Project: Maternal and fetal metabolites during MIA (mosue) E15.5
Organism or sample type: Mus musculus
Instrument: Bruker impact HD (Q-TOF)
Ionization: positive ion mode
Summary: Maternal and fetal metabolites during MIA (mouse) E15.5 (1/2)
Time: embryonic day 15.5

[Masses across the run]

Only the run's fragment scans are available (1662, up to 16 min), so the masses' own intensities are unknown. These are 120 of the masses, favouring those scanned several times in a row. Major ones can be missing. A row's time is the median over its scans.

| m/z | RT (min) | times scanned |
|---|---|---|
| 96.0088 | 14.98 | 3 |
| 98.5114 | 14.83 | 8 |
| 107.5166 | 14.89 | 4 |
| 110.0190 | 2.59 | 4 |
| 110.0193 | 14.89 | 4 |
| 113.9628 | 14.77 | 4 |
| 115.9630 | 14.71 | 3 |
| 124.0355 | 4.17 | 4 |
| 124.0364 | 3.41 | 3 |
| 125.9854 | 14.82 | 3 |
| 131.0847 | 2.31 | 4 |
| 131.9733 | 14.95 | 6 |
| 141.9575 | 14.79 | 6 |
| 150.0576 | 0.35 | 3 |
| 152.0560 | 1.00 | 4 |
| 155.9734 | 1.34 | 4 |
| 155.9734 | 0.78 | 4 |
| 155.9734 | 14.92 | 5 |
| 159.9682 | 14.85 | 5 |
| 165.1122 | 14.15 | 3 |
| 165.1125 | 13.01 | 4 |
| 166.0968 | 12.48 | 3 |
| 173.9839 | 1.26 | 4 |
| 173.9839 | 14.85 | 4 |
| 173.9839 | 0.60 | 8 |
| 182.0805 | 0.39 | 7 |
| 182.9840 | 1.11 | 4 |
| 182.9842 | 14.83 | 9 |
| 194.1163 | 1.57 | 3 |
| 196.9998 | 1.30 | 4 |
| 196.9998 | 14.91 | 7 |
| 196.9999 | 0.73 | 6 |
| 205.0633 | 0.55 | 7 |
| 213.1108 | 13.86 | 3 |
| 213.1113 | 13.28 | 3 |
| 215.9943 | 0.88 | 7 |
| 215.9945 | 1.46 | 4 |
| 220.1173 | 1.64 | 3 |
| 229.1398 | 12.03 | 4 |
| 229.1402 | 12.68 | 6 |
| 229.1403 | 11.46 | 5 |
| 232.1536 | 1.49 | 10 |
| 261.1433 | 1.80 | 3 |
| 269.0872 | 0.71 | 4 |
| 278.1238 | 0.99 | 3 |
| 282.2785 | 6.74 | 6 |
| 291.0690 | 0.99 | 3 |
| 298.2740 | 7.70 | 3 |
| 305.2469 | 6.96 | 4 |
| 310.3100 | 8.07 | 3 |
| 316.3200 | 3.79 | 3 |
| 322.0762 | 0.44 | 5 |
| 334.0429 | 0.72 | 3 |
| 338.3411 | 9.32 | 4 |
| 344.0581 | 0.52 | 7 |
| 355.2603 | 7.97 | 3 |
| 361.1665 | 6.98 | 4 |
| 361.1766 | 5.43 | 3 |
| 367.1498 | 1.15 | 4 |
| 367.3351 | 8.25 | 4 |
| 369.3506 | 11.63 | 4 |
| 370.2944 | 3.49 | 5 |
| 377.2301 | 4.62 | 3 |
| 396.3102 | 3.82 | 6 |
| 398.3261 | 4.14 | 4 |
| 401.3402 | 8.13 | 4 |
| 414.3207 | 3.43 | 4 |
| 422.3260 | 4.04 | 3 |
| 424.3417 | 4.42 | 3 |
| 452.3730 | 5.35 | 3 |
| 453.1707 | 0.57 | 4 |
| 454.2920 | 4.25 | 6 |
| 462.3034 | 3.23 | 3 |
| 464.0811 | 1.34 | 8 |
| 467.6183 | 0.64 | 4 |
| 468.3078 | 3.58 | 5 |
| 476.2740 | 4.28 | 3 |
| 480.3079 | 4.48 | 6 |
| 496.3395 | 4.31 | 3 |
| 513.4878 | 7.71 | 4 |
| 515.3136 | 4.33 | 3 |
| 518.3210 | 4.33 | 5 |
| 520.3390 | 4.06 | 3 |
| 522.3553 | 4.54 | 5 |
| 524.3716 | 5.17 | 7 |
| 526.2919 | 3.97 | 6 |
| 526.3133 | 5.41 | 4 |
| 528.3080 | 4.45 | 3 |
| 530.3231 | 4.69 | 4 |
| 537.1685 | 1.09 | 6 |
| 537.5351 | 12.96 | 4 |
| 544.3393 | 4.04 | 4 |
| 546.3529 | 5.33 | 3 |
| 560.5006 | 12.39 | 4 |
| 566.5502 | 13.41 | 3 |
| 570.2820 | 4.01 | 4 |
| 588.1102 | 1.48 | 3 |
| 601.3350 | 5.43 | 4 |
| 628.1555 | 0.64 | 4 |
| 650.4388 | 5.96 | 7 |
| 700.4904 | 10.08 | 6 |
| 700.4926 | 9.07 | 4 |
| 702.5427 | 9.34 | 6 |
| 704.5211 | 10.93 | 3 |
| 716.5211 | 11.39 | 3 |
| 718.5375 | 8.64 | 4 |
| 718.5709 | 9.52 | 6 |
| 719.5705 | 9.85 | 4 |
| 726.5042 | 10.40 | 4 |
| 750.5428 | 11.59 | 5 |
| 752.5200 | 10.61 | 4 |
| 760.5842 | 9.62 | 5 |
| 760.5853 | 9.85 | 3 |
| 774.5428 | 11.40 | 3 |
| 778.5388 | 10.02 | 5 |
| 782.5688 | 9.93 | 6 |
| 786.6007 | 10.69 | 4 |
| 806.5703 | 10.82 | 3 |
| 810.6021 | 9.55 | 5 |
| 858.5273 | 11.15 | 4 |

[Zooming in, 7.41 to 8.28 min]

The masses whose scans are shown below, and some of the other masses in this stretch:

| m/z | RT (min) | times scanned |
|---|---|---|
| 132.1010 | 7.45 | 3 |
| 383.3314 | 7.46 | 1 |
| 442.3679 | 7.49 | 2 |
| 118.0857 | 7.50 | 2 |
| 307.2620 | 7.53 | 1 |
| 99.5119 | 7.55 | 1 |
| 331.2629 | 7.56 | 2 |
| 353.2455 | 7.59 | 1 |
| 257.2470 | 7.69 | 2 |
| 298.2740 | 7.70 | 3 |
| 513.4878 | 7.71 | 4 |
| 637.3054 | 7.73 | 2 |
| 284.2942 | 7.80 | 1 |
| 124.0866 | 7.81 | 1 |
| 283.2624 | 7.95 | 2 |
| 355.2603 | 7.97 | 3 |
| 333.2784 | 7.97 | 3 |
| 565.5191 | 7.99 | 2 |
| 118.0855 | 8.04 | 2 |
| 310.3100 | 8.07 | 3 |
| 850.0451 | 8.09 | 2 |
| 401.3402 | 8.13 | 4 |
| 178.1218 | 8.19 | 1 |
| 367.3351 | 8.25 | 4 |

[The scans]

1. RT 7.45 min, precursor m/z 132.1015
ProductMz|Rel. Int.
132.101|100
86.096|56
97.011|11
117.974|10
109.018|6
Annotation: C6H14NO2+; most likely C6H13NO2 as [M+H]+. No structure assigned. Likely class: Carboxylic acids and derivatives.
Chance of each structure for C6H13NO2 [M+H]+: Leucine, CC(C)CC(N)C(=O)O 34%; none of these 66%
Assigned peaks: 132.101: C6H14NO2+ precursor; 86.096: C5H12N+ (loss of CH2O2)

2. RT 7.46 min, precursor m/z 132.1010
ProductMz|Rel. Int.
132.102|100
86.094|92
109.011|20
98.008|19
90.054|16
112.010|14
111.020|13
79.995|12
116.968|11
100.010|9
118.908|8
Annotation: Ion formula C6H14NO2+; adduct and structure open. A better scan would help confirm this.

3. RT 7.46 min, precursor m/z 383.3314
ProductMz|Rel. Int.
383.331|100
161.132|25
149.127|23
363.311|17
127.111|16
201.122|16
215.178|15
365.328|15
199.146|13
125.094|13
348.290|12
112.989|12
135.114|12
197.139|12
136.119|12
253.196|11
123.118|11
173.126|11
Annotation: Ion formula probably C27H43O+. A better scan would help confirm this.

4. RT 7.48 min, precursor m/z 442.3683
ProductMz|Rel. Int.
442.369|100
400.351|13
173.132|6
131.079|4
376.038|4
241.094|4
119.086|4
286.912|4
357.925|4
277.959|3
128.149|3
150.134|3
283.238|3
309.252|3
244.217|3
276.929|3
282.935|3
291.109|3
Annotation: By mass alone: 173.132 C13H17+.

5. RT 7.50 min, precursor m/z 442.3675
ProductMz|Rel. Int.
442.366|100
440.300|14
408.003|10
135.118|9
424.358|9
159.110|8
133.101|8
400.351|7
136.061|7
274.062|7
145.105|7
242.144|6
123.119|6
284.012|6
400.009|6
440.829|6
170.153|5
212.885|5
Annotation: Ion formula probably C29H48NO2+.

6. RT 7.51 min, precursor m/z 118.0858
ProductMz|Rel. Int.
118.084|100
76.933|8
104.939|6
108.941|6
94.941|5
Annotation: Ion formula C5H12NO2+; adduct and structure open.

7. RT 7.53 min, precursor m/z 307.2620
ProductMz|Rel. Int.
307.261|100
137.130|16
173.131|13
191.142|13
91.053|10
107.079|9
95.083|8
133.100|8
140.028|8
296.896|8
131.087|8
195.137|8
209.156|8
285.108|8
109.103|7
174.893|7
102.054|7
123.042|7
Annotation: Ion formula probably C20H35O2+.

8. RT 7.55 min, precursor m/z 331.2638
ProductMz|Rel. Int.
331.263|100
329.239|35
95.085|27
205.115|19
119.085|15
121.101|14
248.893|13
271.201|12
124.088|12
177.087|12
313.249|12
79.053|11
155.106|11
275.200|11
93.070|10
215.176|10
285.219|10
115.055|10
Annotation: Ion formula probably C22H35O2+.

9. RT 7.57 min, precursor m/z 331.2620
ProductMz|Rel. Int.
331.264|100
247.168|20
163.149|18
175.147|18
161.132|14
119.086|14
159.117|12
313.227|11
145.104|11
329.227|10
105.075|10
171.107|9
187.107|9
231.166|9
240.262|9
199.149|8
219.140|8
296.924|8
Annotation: By mass alone: 161.132 C12H17+, 159.117 C12H15+.

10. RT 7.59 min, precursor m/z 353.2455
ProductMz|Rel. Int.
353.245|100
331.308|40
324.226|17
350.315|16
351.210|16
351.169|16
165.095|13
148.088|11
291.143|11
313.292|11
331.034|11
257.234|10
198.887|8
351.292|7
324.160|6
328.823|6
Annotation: Ion formula C22H34NaO2+; adduct and structure open. Another ion of the same compound would help confirm this.

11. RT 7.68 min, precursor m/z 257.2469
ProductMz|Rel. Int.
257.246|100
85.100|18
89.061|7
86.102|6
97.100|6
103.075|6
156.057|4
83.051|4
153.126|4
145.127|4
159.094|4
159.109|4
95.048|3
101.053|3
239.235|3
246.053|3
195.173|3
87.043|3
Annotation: Ion formula C16H33O2+; adduct and structure open.

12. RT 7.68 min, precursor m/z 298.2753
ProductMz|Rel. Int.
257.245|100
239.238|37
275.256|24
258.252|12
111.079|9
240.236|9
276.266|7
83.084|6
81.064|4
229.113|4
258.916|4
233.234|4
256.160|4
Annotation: Ion formula probably C18H36NO2+. Another ion of the same compound would help confirm this.
Assigned peaks: 257.245: C16H33O2+ (loss of C2H3N); 83.084: C6H11+

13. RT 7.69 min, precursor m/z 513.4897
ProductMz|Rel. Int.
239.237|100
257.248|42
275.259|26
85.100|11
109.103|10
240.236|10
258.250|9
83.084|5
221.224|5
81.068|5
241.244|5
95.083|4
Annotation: Ion formula probably C32H65O4+. A better scan would help confirm this.

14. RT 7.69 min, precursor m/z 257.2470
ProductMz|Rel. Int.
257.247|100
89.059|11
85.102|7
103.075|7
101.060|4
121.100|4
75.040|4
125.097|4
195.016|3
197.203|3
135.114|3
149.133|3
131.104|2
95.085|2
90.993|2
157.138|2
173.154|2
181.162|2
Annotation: Ion formula C16H33O2+; adduct and structure open.

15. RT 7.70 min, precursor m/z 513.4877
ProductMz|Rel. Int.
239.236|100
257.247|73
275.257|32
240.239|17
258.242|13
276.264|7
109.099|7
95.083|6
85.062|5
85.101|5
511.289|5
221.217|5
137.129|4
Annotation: Ion formula C32H65O4+; adduct and structure open. A better scan would help confirm this.
Assigned peaks: 275.257: C16H35O3+; 257.247: C16H33O2+; 239.236: C16H31O+; 85.101: C6H13+

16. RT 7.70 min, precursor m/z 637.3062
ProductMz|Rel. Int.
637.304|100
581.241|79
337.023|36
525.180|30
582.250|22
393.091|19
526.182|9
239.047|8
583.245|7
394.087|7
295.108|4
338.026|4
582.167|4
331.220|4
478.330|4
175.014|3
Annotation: Ion formula probably C33H51O8P2+.
Chance of each structure for C33H50O8P2 [M+H]+: CC(C)(C)c1ccc(OP2(=O)OCC3(CO2)COP(=O)(Oc2ccc(C(C)(C)C)cc2C(C)(C)C)OC3)c(C(C)(C)C)c1 28%; none of these 72%
Assigned peaks: 637.304: C33H51O8P2+ precursor; 582.250: C29H44O8P2+•; 581.241: C29H43O8P2+ (loss of C4H8); 525.180: C25H35O8P2+; 295.108: C15H20O4P+; 239.047: C11H12O4P+; 175.014: C6H8O4P+

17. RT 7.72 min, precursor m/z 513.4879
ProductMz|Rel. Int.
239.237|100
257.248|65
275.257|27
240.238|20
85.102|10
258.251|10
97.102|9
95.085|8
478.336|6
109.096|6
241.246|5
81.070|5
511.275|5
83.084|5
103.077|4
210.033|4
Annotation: Ion formula C32H65O4+; adduct and structure open. A better scan would help confirm this.
Assigned peaks: 275.257: C16H35O3+; 239.237: C16H31O+; 97.102: C7H13+; 95.085: C7H11+; 81.070: C6H9+

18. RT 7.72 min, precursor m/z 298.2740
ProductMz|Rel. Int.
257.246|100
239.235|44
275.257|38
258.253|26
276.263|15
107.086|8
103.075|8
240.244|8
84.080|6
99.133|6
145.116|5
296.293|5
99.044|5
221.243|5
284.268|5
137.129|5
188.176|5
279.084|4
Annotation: Ion formula probably C18H36NO2+. A better scan would help confirm this.
Assigned peaks: 257.246: C16H33O2+ (loss of C2H3N); 239.235: C16H31O+ (loss of C2H5NO); 107.086: C8H11+; 103.075: C5H11O2+; 99.044: C5H7O2+; 84.080: C5H10N+

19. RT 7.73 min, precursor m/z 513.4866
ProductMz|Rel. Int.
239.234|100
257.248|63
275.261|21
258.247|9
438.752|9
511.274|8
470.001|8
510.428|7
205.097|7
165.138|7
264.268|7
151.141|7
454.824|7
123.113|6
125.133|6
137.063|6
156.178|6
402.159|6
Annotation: Ion formula C32H65O4+; adduct and structure open. A better scan would help confirm this. Some main peaks are unassigned, so the spectrum may be mixed.

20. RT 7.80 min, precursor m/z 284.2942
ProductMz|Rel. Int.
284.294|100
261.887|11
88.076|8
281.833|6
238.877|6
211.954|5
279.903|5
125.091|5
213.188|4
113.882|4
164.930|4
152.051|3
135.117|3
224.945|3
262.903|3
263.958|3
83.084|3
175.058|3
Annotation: C18H38NO+; most likely C18H37NO as [M+H]+. No structure assigned.

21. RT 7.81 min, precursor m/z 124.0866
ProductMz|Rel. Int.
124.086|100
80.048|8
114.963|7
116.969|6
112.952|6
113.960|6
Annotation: C6H10N3+; most likely C6H9N3 as [M+H]+. No structure assigned.

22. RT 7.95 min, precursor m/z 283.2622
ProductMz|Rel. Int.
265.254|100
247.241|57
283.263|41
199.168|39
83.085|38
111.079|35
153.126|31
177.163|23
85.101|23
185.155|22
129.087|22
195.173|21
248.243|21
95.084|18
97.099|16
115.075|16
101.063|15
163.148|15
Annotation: Ion formula C18H35O2+; adduct and structure open.

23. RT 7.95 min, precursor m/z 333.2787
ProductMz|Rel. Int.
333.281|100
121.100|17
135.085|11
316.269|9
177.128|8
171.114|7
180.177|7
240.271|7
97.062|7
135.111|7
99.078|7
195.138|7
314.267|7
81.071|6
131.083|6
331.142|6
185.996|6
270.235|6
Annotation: By mass alone: 121.100 C9H13+.

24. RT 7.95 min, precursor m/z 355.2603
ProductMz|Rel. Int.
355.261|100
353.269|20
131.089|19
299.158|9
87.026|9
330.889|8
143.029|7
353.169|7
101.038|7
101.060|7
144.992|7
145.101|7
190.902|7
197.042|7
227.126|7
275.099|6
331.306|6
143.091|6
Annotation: Ion formula probably C22H36NaO2+. Another ion of the same compound would help confirm this.

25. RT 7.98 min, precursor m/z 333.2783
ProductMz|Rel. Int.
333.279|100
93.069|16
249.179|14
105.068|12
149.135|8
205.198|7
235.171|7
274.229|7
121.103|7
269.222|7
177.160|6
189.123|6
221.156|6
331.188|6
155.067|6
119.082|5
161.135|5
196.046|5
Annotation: Ion formula C22H37O2+; adduct and structure open.

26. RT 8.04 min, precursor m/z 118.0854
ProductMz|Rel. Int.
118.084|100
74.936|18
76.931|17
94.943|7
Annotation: Ion formula probably C5H12NO2+. A better scan would help confirm this.

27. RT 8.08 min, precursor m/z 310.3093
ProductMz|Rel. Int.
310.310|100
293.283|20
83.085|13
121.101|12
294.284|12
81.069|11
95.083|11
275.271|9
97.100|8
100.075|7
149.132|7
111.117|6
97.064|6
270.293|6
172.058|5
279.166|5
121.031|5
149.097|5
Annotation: A weak lead: FA 20:1 amide, C20H39NO, [M+H]+.

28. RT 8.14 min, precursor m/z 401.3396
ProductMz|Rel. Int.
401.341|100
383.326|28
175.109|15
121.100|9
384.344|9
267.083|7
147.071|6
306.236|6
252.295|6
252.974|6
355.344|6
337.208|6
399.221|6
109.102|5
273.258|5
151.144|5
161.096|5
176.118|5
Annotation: Ion formula probably C27H45O2+.

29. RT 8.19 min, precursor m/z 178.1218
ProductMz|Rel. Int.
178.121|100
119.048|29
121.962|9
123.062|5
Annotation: Ion formula probably C11H16NO+.
Assigned peaks: 178.121: C11H16NO+ precursor; 119.048: C8H7O+ (loss of C3H9N)

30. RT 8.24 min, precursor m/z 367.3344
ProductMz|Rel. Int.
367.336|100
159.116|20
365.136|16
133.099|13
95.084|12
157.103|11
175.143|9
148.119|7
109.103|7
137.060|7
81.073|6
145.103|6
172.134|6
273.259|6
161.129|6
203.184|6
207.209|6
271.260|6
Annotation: Ion formula probably C27H43+.

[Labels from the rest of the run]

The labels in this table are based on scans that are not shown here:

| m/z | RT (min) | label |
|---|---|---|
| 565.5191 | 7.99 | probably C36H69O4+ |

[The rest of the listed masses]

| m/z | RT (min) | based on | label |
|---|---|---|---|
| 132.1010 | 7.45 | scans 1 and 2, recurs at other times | probably C6H13NO2 [M+H]+ (perhaps background, or a peak's tail) |
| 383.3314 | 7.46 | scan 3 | tentatively C27H43O+ |
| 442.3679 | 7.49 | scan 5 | tentatively C29H48NO2+ |
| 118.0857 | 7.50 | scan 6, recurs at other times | probably C5H12NO2+ (perhaps background, or a peak's tail) |
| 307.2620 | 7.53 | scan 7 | tentatively C20H35O2+ |
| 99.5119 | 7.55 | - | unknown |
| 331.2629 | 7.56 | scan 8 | tentatively C22H35O2+ |
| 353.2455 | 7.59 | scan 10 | probably C22H34NaO2+ |
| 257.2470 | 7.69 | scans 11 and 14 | probably C16H33O2+ |
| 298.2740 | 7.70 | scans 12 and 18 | tentatively C18H36NO2+ |
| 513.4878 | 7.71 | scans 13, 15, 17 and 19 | tentatively C32H65O4+ |
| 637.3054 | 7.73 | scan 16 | tentatively C33H51O8P2+ |
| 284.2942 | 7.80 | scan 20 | probably C18H37NO [M+H]+ |
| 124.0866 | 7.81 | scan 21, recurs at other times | probably C6H9N3 [M+H]+ (perhaps background, or a peak's tail) |
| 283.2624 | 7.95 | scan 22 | probably C18H35O2+ |
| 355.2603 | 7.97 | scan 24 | tentatively C22H36NaO2+ |
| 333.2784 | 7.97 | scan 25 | probably C22H37O2+ |
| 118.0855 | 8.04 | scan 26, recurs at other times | tentatively C5H12NO2+ (perhaps background, or a peak's tail) |
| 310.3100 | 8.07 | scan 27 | tentatively FA 20:1 amide, C20H39NO [M+H]+ |
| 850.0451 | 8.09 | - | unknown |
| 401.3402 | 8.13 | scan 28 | tentatively C27H45O2+ |
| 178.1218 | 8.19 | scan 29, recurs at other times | tentatively C11H16NO+ (perhaps background, or a peak's tail) |
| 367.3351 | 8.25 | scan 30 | tentatively C27H43+ |